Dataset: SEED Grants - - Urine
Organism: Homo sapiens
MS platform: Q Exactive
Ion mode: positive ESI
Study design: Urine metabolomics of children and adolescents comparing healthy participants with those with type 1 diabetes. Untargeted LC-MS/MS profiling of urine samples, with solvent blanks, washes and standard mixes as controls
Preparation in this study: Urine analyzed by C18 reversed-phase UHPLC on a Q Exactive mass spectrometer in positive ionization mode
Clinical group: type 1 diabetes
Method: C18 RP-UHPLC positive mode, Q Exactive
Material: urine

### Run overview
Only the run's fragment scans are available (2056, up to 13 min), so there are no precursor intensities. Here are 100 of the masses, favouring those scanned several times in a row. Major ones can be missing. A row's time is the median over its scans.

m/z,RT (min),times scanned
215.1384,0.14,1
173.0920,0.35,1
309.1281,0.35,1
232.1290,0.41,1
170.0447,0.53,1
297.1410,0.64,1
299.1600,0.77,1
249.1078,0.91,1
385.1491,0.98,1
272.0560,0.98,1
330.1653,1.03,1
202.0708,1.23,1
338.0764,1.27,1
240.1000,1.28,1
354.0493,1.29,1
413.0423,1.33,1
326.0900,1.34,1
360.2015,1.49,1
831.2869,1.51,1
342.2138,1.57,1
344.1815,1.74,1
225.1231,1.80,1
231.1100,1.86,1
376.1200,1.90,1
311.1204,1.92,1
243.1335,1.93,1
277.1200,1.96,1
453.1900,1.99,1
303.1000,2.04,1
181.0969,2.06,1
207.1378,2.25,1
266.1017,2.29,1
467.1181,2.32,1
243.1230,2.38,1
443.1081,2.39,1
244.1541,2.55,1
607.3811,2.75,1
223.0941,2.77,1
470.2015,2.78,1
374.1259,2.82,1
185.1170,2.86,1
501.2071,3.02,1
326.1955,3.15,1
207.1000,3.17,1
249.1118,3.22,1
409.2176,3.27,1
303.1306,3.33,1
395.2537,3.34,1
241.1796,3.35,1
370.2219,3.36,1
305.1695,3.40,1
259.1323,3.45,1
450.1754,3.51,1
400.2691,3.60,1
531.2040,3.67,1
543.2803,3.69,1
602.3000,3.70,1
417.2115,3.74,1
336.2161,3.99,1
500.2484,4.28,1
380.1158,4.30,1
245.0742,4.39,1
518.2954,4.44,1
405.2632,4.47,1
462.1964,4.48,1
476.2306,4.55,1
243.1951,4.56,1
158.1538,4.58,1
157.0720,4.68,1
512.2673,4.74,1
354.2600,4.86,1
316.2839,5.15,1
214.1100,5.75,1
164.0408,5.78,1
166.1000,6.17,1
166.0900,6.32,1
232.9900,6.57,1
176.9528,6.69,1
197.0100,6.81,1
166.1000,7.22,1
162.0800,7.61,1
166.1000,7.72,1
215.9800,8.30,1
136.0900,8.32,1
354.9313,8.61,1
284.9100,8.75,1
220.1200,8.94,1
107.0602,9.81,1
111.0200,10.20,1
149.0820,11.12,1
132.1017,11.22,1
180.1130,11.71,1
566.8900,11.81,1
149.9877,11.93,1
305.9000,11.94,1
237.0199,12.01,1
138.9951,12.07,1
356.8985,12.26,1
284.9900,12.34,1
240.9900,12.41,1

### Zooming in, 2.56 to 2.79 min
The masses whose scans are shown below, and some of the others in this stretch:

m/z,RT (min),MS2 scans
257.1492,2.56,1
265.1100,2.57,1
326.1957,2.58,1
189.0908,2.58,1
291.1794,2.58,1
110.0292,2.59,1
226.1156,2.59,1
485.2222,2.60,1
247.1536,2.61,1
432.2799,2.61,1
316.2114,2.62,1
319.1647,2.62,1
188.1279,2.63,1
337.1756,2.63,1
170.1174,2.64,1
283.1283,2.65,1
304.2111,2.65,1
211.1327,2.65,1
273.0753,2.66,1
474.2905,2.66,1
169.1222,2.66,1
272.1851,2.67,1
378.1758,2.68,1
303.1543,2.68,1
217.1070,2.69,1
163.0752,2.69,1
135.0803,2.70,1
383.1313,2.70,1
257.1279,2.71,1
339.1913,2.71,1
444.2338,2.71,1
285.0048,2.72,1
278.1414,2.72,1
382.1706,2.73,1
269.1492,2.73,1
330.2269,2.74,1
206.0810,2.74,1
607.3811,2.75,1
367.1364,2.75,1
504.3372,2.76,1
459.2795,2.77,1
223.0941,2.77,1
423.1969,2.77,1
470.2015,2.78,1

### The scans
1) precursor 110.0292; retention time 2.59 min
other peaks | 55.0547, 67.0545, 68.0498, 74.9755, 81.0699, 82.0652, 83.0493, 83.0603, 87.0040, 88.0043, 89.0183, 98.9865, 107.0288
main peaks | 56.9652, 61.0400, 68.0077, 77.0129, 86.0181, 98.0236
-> No formula scored well. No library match.

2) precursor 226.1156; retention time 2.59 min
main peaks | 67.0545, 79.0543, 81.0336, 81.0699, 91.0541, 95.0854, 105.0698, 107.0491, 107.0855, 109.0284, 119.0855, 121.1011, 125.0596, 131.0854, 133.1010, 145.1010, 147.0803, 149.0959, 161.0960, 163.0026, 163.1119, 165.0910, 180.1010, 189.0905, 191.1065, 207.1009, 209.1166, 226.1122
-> Ion formula probably C12H17O4+. What was isolated is the M+1 isotope of that ion. Confidence 0.54.

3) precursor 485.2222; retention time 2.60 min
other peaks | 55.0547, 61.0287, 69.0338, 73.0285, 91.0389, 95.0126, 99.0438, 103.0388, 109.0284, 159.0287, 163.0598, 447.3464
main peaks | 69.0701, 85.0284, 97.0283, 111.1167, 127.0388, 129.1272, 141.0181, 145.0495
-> Likely formula C20H36O13 ([M+H]+, ion C20H37O13+). Confidence 0.97. Class: Fatty Acyls.
Peaks: 55.0547 C4H7+ | 69.0338 C4H5O+ | 69.0701 C5H9+ | 85.0284 C4H5O2+ | 91.0389 C3H7O3+ | 95.0126 C5H3O2+ | 97.0283 C5H5O2+ | 99.0438 C5H7O2+ | 103.0388 C4H7O3+ | 109.0284 C6H5O2+ | 111.1167 C8H15+ | 127.0388 C6H7O3+ | 129.1272 C8H17O+ | 141.0181 C6H5O4+ | 145.0495 C6H9O4+ | 159.0287 C6H7O5+ | 163.0598 C6H11O5+

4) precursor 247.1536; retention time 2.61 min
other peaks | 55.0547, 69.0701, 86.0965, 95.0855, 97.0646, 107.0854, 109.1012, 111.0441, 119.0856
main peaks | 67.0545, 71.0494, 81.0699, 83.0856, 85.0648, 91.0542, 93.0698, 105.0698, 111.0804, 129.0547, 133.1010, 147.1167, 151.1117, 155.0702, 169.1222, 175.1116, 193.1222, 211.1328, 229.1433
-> Best formula C12H22O5 as [M+H]+; not identified further.
Peaks: 55.0547 C4H7+ | 67.0545 C5H7+ | 69.0701 C5H9+ | 71.0494 C4H7O+ | 81.0699 C6H9+ | 83.0856 C6H11+ | 85.0648 C5H9O+ | 91.0542 C7H7+ | 93.0698 C7H9+ | 95.0855 C7H11+ | 97.0646 C6H9O+ | 105.0698 C8H9+ | 107.0854 C8H11+ | 109.1012 C8H13+ | 111.0441 C6H7O2+ | 111.0804 C7H11O+ | 119.0856 C9H11+ | 129.0547 C6H9O3+ | 133.1010 C10H13+ | 147.1167 C11H15+ | 151.1117 C10H15O+ | 169.1222 C10H17O2+ (C2H6O3 lost) | 175.1116 C12H15O+ | 193.1222 C12H17O2+ (3 H2O lost) | 211.1328 C12H19O3+ (2 H2O lost) | 229.1433 C12H21O4+ (H2O lost)

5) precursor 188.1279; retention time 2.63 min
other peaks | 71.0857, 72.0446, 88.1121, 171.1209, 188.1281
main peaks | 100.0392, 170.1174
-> Likely formula C9H17NO3 ([M+H]+, ion C9H18NO3+). Confidence 0.98. Class: Fatty Acyls.
Peaks: 71.0857 C5H11+ | 72.0446 C3H6NO+ | 88.1121 C5H14N+ | 100.0392 C4H6NO2+ (C5H12O lost) | 170.1174 C9H16NO2+ (H2O lost) | 188.1281 precursor
Candidates for C9H17NO3 [M+H]+, with the chance of each: 4-oxo-4-(pentylamino)butanoic acid, CCCCCNC(=O)CCC(=O)O: 0.41 | not listed: 0.59

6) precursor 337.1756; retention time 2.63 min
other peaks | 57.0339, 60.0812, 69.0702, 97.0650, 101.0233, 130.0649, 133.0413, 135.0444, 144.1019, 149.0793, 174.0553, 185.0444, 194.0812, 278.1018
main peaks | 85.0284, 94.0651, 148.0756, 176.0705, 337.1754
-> Likely formula C17H24N2O5 ([M+H]+, ion C17H25N2O5+). Confidence 0.90.
Peaks: 60.0812 C3H10N+ | 69.0702 C5H9+ | 85.0284 C4H5O2+ | 94.0651 C6H8N+ | 97.0650 C6H9O+ | 130.0649 C9H8N+ | 135.0444 C8H7O2+ | 144.1019 C7H14NO2+ | 148.0756 C9H10NO+ | 174.0553 C10H8NO2+ | 176.0705 C10H10NO2+ | 185.0444 C8H9O5+ | 194.0812 C10H12NO3+ | 278.1018 C14H16NO5+ (C3H9N lost) | 337.1754 precursor
Candidates for C17H24N2O5 [M+H]+, with the chance of each: C[N+](C)(C)CC(CC(=O)[O-])OC(=O)CCC(=O)Nc1ccccc1 (in silico): 0.22 | not listed: 0.78

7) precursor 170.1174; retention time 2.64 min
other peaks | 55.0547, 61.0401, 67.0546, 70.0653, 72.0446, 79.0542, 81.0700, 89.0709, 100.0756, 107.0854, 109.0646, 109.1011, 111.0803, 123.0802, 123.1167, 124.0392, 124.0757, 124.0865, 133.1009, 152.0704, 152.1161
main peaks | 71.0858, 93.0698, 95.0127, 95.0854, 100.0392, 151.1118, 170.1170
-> Composition C9H16NO2+; not identified further. Confidence 0.95.
Peaks: 55.0547 C4H7+ | 67.0546 C5H7+ | 70.0653 C4H8N+ | 71.0858 C5H11+ (C4H5NO2 lost) | 72.0446 C3H6NO+ (C6H10O lost) | 79.0542 C6H7+ (C3H9NO2 lost) | 81.0700 C6H9+ (C3H7NO2 lost) | 93.0698 C7H9+ (C2H7NO2 lost) | 95.0854 C7H11+ (C2H5NO2 lost) | 100.0392 C4H6NO2+ (C5H10 lost) | 100.0756 C5H10NO+ (C4H6O lost) | 107.0854 C8H11+ (CH5NO2 lost) | 109.0646 C7H9O+ (C2H7NO lost) | 109.1011 C8H13+ (CH3NO2 lost) | 111.0803 C7H11O+ (C2H5NO lost) | 123.0802 C8H11O+ (CH5NO lost) | 124.0757 C7H10NO+ (C2H6O lost) | 170.1170 precursor

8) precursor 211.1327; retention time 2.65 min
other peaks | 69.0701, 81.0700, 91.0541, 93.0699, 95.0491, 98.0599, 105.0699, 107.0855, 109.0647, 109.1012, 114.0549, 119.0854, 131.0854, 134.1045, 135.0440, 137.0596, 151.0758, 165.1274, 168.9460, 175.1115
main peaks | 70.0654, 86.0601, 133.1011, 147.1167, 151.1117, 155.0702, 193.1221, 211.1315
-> Elutes with scan 4, and together they fit one molecule, C12H22O5, as [M+H]+ there and [M+H-2H2O]+ here. Going by this scan only: Jasmonic acid, C12H18O3, [M+H]+, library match (level 2). SMILES OC(=O)CC1CCC(=O)C1CC=CCC.
Peaks: 69.0701 C5H9+ (piece *CC=CCC) | 81.0700 C6H9+ | 91.0541 C7H7+ | 93.0699 C7H9+ | 95.0491 C6H7O+ | 105.0699 C8H9+ | 107.0855 C8H11+ | 109.0647 C7H9O+ | 109.1012 C8H13+ | 119.0854 C9H11+ (C3H8O3 lost) | 131.0854 C10H11+ | 133.1011 C10H13+ (C2H6O3 lost) | 137.0596 C8H9O2+ (C4H10O lost) | 147.1167 C11H15+ (CH2O2 + H2O lost) | 151.0758 C9H11O2+ (C3H8O lost) | 151.1117 C10H15O+ (piece *C1CCC(=O)C1CC=CCC) | 155.0702 C8H11O3+ (piece *CC1C(=O)CCC1CC(=O)O) | 165.1274 C11H17O+ (CH2O2 lost) | 175.1115 C12H15O+ (2 H2O lost) | 193.1221 C12H17O2+ (H2O lost) | 211.1315 precursor

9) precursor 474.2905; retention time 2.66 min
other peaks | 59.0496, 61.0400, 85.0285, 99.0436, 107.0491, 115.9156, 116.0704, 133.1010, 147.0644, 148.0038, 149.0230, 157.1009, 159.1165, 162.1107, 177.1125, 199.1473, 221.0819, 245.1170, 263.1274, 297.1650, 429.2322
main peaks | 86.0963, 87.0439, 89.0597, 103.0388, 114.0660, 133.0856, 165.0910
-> Ion formula probably C20H44NO11+. Confidence 0.81.
Peaks: 59.0496 C3H7O+ | 85.0285 C4H5O2+ | 87.0439 C4H7O2+ | 89.0597 C4H9O2+ | 99.0436 C5H7O2+ | 103.0388 C4H7O3+ | 107.0491 C7H7O+ | 133.0856 C6H13O3+ | 133.1010 C10H13+ | 147.0644 C6H11O4+ | 149.0230 C8H5O3+ | 157.1009 C12H13+ | 159.1165 C12H15+ | 165.0910 C10H13O2+ | 177.1125 C8H17O4+ | 199.1473 C15H19+ | 245.1170 C15H17O3+ | 429.2322 C18H37O11+ (C2H7N lost)

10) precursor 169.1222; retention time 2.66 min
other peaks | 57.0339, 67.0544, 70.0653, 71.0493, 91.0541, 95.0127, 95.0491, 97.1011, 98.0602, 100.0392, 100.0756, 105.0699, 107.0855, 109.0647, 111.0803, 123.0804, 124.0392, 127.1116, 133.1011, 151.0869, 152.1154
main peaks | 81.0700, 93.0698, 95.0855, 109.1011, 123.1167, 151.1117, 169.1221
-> Composition C10H17O2+; not identified further. Confidence 1.00.
Peaks: 57.0339 C3H5O+ | 67.0544 C5H7+ | 71.0493 C4H7O+ (C6H10O lost) | 81.0700 C6H9+ (C4H8O2 lost) | 91.0541 C7H7+ | 93.0698 C7H9+ (C3H8O2 lost) | 95.0491 C6H7O+ (C4H10O lost) | 95.0855 C7H11+ (C3H6O2 lost) | 97.1011 C7H13+ (C3H4O2 lost) | 105.0699 C8H9+ | 107.0855 C8H11+ (C2H6O2 lost) | 109.0647 C7H9O+ (C3H8O lost) | 109.1011 C8H13+ (C2H4O2 lost) | 111.0803 C7H11O+ (C3H6O lost) | 123.0804 C8H11O+ (C2H6O lost) | 123.1167 C9H15+ (CH2O2 lost) | 127.1116 C8H15O+ (C2H2O lost) | 133.1011 C10H13+ (2 H2O lost) | 151.1117 C10H15O+ (H2O lost) | 169.1221 precursor

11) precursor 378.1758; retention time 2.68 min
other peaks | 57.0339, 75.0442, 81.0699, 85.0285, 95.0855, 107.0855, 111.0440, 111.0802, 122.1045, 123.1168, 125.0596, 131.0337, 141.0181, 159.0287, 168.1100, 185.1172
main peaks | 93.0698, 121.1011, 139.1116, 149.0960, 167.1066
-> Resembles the [M+NH4]+ spectrum of [(2S,3R,4S,5S,6R)-3,4,5-trihydroxy-6-(hydroxymethyl)oxan-2-yl] (2E,6E)-8-hydroxy-2,6-dimethylocta-2,6-dienoate (CC(=CCO)CCC=C(C)C(=O)OC1OC(CO)C(O)C(O)C1O, m/z 364.1966); the precursor differs by +O -H2. That gives C16H24O9 ([M+NH4]+). Probably CH2 oxidized to a carbonyl; the site is not known. The link is tentative.
Peaks: 57.0339 C3H5O+ | 75.0442 C3H7O2+ | 81.0699 C6H9+ | 85.0285 C4H5O2+ | 93.0698 C7H9+ | 95.0855 C7H11+ | 107.0855 C8H11+ | 111.0440 C6H7O2+ | 111.0802 C7H11O+ | 121.1011 C9H13+ | 123.1168 C9H15+ | 125.0596 C7H9O2+ | 139.1116 C9H15O+ | 141.0181 C6H5O4+ | 149.0960 C10H13O+ | 159.0287 C6H7O5+ | 167.1066 C10H15O2+ | 185.1172 C10H17O3+

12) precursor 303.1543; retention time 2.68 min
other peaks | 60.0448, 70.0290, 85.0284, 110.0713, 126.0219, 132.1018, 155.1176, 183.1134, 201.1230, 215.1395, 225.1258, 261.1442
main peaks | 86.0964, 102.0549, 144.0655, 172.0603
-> Likely formula C13H22N2O6 ([M+H]+, ion C13H23N2O6+). Confidence 0.90.
Peaks: 70.0290 C3H4NO+ | 85.0284 C4H5O2+ | 86.0964 C5H12N+ | 102.0549 C4H8NO2+ | 132.1018 C6H14NO2+ | 144.0655 C6H10NO3+ | 172.0603 C7H10NO4+ | 201.1230 C9H17N2O3+ | 215.1395 C10H19N2O3+ (C3H4O3 lost) | 261.1442 C11H21N2O5+ (C2H2O lost)

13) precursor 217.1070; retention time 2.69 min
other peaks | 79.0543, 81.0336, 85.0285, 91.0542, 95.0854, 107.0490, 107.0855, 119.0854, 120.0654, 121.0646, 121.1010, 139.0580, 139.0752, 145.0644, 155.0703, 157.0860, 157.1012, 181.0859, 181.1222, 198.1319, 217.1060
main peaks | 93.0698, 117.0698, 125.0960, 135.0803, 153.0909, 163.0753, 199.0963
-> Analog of Alyxialactone (CC1C(O)CC2C(CO)C(=O)OCC12); mass difference +15.9949, +O. Likely C10H16O5, observed as [M+H]+. The formula is firmer than the structure.
Peaks: 79.0543 C6H7+ | 91.0542 C7H7+ | 93.0698 C7H9+ | 95.0854 C7H11+ | 107.0490 C7H7O+ | 107.0855 C8H11+ | 117.0698 C9H9+ | 119.0854 C9H11+ | 121.0646 C8H9O+ | 121.1010 C9H13+ (CH4O5 lost) | 125.0960 C8H13O+ (C2H4O4 lost) | 135.0803 C9H11O+ | 139.0752 C8H11O2+ (C2H6O3 lost) | 145.0644 C10H9O+ | 153.0909 C9H13O2+ (CH2O2 + H2O lost) | 163.0753 C10H11O2+ (3 H2O lost) | 181.0859 C10H13O3+ (2 H2O lost) | 199.0963 C10H15O4+ (H2O lost) | 217.1060 precursor

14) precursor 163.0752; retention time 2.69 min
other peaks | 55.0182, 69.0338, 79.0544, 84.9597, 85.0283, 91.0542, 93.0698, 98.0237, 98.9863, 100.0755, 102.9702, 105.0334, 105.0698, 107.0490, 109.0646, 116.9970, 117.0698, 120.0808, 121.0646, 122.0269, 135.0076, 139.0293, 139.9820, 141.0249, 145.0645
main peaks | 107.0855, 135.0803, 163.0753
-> Composition C10H11O2+; not identified further. Confidence 1.00.
Peaks: 55.0182 C3H3O+ | 69.0338 C4H5O+ (C6H6O lost) | 79.0544 C6H7+ (C4H4O2 lost) | 85.0283 C4H5O2+ (C6H6 lost) | 91.0542 C7H7+ (C3H4O2 lost) | 93.0698 C7H9+ (C3H2O2 lost) | 105.0334 C7H5O+ (C3H6O lost) | 105.0698 C8H9+ (C2H2O2 lost) | 107.0490 C7H7O+ (C3H4O lost) | 107.0855 C8H11+ (C2O2 lost) | 109.0646 C7H9O+ (C3H2O lost) | 117.0698 C9H9+ (CH2O2 lost) | 121.0646 C8H9O+ (C2H2O lost) | 135.0803 C9H11O+ (CO lost) | 145.0645 C10H9O+ (H2O lost) | 163.0753 precursor

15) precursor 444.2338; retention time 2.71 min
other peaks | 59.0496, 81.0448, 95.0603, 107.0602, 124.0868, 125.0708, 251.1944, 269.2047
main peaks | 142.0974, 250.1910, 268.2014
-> Likely formula C20H33N3O8 ([M+H]+, ion C20H34N3O8+). Confidence 0.99.
Peaks: 59.0496 C3H7O+ | 81.0448 C4H5N2+ | 107.0602 C6H7N2+ | 124.0868 C6H10N3+ | 125.0708 C6H9N2O+ | 142.0974 C6H12N3O+ | 250.1910 C14H24N3O+ | 268.2014 C14H26N3O2+
Candidates for C20H33N3O8 [M+H]+, with the chance of each: CCCCCCCC(=O)NC(COC1OC(C(=O)O)C(O)C(O)C1O)Cc1cnc[nH]1 (in silico): 0.13 | not listed: 0.87

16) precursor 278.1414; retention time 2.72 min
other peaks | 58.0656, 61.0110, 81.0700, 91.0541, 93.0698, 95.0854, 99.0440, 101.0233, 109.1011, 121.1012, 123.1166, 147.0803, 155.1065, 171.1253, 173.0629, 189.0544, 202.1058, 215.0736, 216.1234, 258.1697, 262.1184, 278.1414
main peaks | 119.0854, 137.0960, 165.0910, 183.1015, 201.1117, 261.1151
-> Composition C12H24NO4S+; not identified further. Confidence 0.99.
Peaks: 61.0110 C2H5S+ | 91.0541 C7H7+ | 93.0698 C7H9+ | 95.0854 C7H11+ | 101.0233 C4H5O3+ | 109.1011 C8H13+ | 119.0854 C9H11+ | 123.1166 C9H15+ | 137.0960 C9H13O+ | 147.0803 C10H11O+ | 155.1065 C9H15O2+ | 165.0910 C10H13O2+ | 173.0629 C8H13O2S+ | 183.1015 C10H15O3+ | 201.1117 C10H17O4+ (C2H7NS lost) | 215.0736 C10H15O3S+ | 261.1151 C12H21O4S+ (NH3 lost) | 278.1414 precursor

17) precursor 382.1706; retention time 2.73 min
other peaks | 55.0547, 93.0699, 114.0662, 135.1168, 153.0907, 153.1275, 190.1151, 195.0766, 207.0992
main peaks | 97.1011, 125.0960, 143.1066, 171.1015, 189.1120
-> Likely formula C15H24O10 ([M+NH4]+, ion C15H28NO10+). Confidence 0.97.
Peaks: 97.1011 C7H13+ | 125.0960 C8H13O+ | 143.1066 C8H15O2+ | 153.1275 C10H17O+ | 171.1015 C9H15O3+ | 189.1120 C9H17O4+

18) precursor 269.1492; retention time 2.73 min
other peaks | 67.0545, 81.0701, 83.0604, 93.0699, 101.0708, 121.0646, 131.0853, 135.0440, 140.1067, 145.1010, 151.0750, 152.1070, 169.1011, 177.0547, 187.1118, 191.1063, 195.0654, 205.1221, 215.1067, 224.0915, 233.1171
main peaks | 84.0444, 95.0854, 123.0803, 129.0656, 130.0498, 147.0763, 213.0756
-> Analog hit: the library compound | CC=CC=CC(=O)NC(CCC(N)=O)C(=O)O | [M+H]+ | delta +28.0313 | +C2H4. So [M+H]+ of C13H20N2O4. Treat the relationship as a lead only.
Peaks: 67.0545 C5H7+ | 81.0701 C6H9+ | 83.0604 C4H7N2+ | 84.0444 C4H6NO+ | 95.0854 C7H11+ | 101.0708 C4H9N2O+ | 121.0646 C8H9O+ | 123.0803 C8H11O+ | 129.0656 C5H9N2O2+ | 130.0498 C5H8NO3+ | 131.0853 C10H11+ | 140.1067 C8H14NO+ | 145.1010 C11H13+ | 147.0763 C5H11N2O3+ | 151.0750 C9H11O2+ | 191.1063 C12H15O2+ (CH6N2O2 lost) | 224.0915 C11H14NO4+ (C2H7N lost)

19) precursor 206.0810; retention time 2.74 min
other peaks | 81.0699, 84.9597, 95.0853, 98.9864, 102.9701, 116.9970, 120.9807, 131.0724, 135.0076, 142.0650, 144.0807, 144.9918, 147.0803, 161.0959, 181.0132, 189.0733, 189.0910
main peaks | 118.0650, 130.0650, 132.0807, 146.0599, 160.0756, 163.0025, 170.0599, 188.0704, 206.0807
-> [M+H]+, C11H11NO3, c12ccccc1[nH]cc2CC(O)C(=O)O, Indolelactic acid [level 2].
Peaks: 118.0650 C8H8N+ (piece *c1c[nH]c2ccccc12) | 130.0650 C9H8N+ indolylmethyl (quinolinium) | 132.0807 C9H10N+ (piece *Cc1c[nH]c2ccccc12) | 142.0650 C10H8N+ (CH2O2 + H2O lost) | 144.0807 C10H10N+ (CH2O3 lost) | 146.0599 C9H8NO+ (C2H4O2 lost) | 160.0756 C10H10NO+ (CH2O2 lost) | 170.0599 C11H8NO+ (2 H2O lost) | 188.0704 C11H10NO2+ (H2O lost) | 206.0807 precursor

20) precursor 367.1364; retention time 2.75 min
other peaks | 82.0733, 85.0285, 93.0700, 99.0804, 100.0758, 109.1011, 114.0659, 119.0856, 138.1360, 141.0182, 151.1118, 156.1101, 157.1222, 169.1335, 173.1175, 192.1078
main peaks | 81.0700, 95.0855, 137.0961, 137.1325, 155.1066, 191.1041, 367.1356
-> Ion formula probably C16H24NaO8+. This ion alone may not settle the call. Confidence 0.67.
Peaks: 81.0700 C6H9+ | 85.0285 C4H5O2+ | 93.0700 C7H9+ | 95.0855 C7H11+ | 99.0804 C6H11O+ | 109.1011 C8H13+ | 119.0856 C9H11+ | 137.0961 C9H13O+ | 137.1325 C10H17+ | 141.0182 C6H5O4+ | 151.1118 C10H15O+ | 155.1066 C9H15O2+ | 157.1222 C9H17O2+ | 173.1175 C9H17O3+ | 191.1041 C10H16NaO2+ | 367.1356 precursor

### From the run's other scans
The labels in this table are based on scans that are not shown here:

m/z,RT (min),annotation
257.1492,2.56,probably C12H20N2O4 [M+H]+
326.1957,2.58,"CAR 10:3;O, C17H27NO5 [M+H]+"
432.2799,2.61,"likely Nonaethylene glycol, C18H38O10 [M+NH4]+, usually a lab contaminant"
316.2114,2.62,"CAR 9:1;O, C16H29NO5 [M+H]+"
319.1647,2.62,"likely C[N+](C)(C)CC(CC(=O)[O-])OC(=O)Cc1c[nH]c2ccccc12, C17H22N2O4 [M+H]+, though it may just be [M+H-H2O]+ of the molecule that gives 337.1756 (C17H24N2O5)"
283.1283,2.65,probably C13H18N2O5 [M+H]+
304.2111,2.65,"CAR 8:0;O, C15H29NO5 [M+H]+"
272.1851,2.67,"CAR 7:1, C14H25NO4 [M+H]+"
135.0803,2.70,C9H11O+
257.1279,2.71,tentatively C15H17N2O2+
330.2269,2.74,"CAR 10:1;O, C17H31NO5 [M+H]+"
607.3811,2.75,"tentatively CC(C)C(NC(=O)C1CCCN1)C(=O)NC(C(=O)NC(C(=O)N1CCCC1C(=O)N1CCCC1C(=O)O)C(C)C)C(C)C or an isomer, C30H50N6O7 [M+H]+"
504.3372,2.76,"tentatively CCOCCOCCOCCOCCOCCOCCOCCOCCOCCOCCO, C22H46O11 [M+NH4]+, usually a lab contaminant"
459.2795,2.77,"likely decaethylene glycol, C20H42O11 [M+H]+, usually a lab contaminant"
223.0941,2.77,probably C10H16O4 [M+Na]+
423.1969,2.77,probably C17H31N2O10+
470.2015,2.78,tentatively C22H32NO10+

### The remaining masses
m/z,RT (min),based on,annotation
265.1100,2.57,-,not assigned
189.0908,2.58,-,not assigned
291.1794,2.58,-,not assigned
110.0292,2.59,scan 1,not assigned
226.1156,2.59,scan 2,perhaps an isotope peak of C12H17O4+
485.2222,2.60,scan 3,probably C20H36O13 [M+H]+
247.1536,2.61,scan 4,probably C12H22O5 [M+H]+
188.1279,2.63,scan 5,probably C9H17NO3 [M+H]+
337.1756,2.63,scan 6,probably C17H24N2O5 [M+H]+
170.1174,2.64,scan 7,C9H16NO2+
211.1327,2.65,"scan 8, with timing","putatively Jasmonic acid, C12H18O3 [M+H]+, though it may just be [M+H-2H2O]+ of the molecule that gives 247.1536 (C12H22O5)"
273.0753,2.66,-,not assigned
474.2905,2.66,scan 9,tentatively C20H44NO11+
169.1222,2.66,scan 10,C10H17O2+
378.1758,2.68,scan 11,probably C16H24O9 [M+NH4]+
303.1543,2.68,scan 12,probably C13H22N2O6 [M+H]+
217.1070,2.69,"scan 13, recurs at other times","probably C10H16O5 [M+H]+ (perhaps background, or a peak's tail)"
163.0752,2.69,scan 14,C10H11O2+
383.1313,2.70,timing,probably [M+Na]+ of the molecule that gives 378.1758 (C16H24O9)
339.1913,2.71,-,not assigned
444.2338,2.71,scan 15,probably C20H33N3O8 [M+H]+
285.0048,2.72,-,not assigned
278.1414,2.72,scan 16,C12H24NO4S+
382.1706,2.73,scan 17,probably C15H24O10 [M+NH4]+
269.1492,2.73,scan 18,probably C13H20N2O4 [M+H]+
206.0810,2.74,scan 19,"putatively Indolelactic acid, C11H11NO3 [M+H]+"
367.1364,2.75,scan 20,tentatively C16H24NaO8+

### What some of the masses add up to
- At 2.68 min, 2 masses probably come from one molecule, C16H24O9: 378.1758 [M+NH4]+ and 383.1313 [M+Na]+.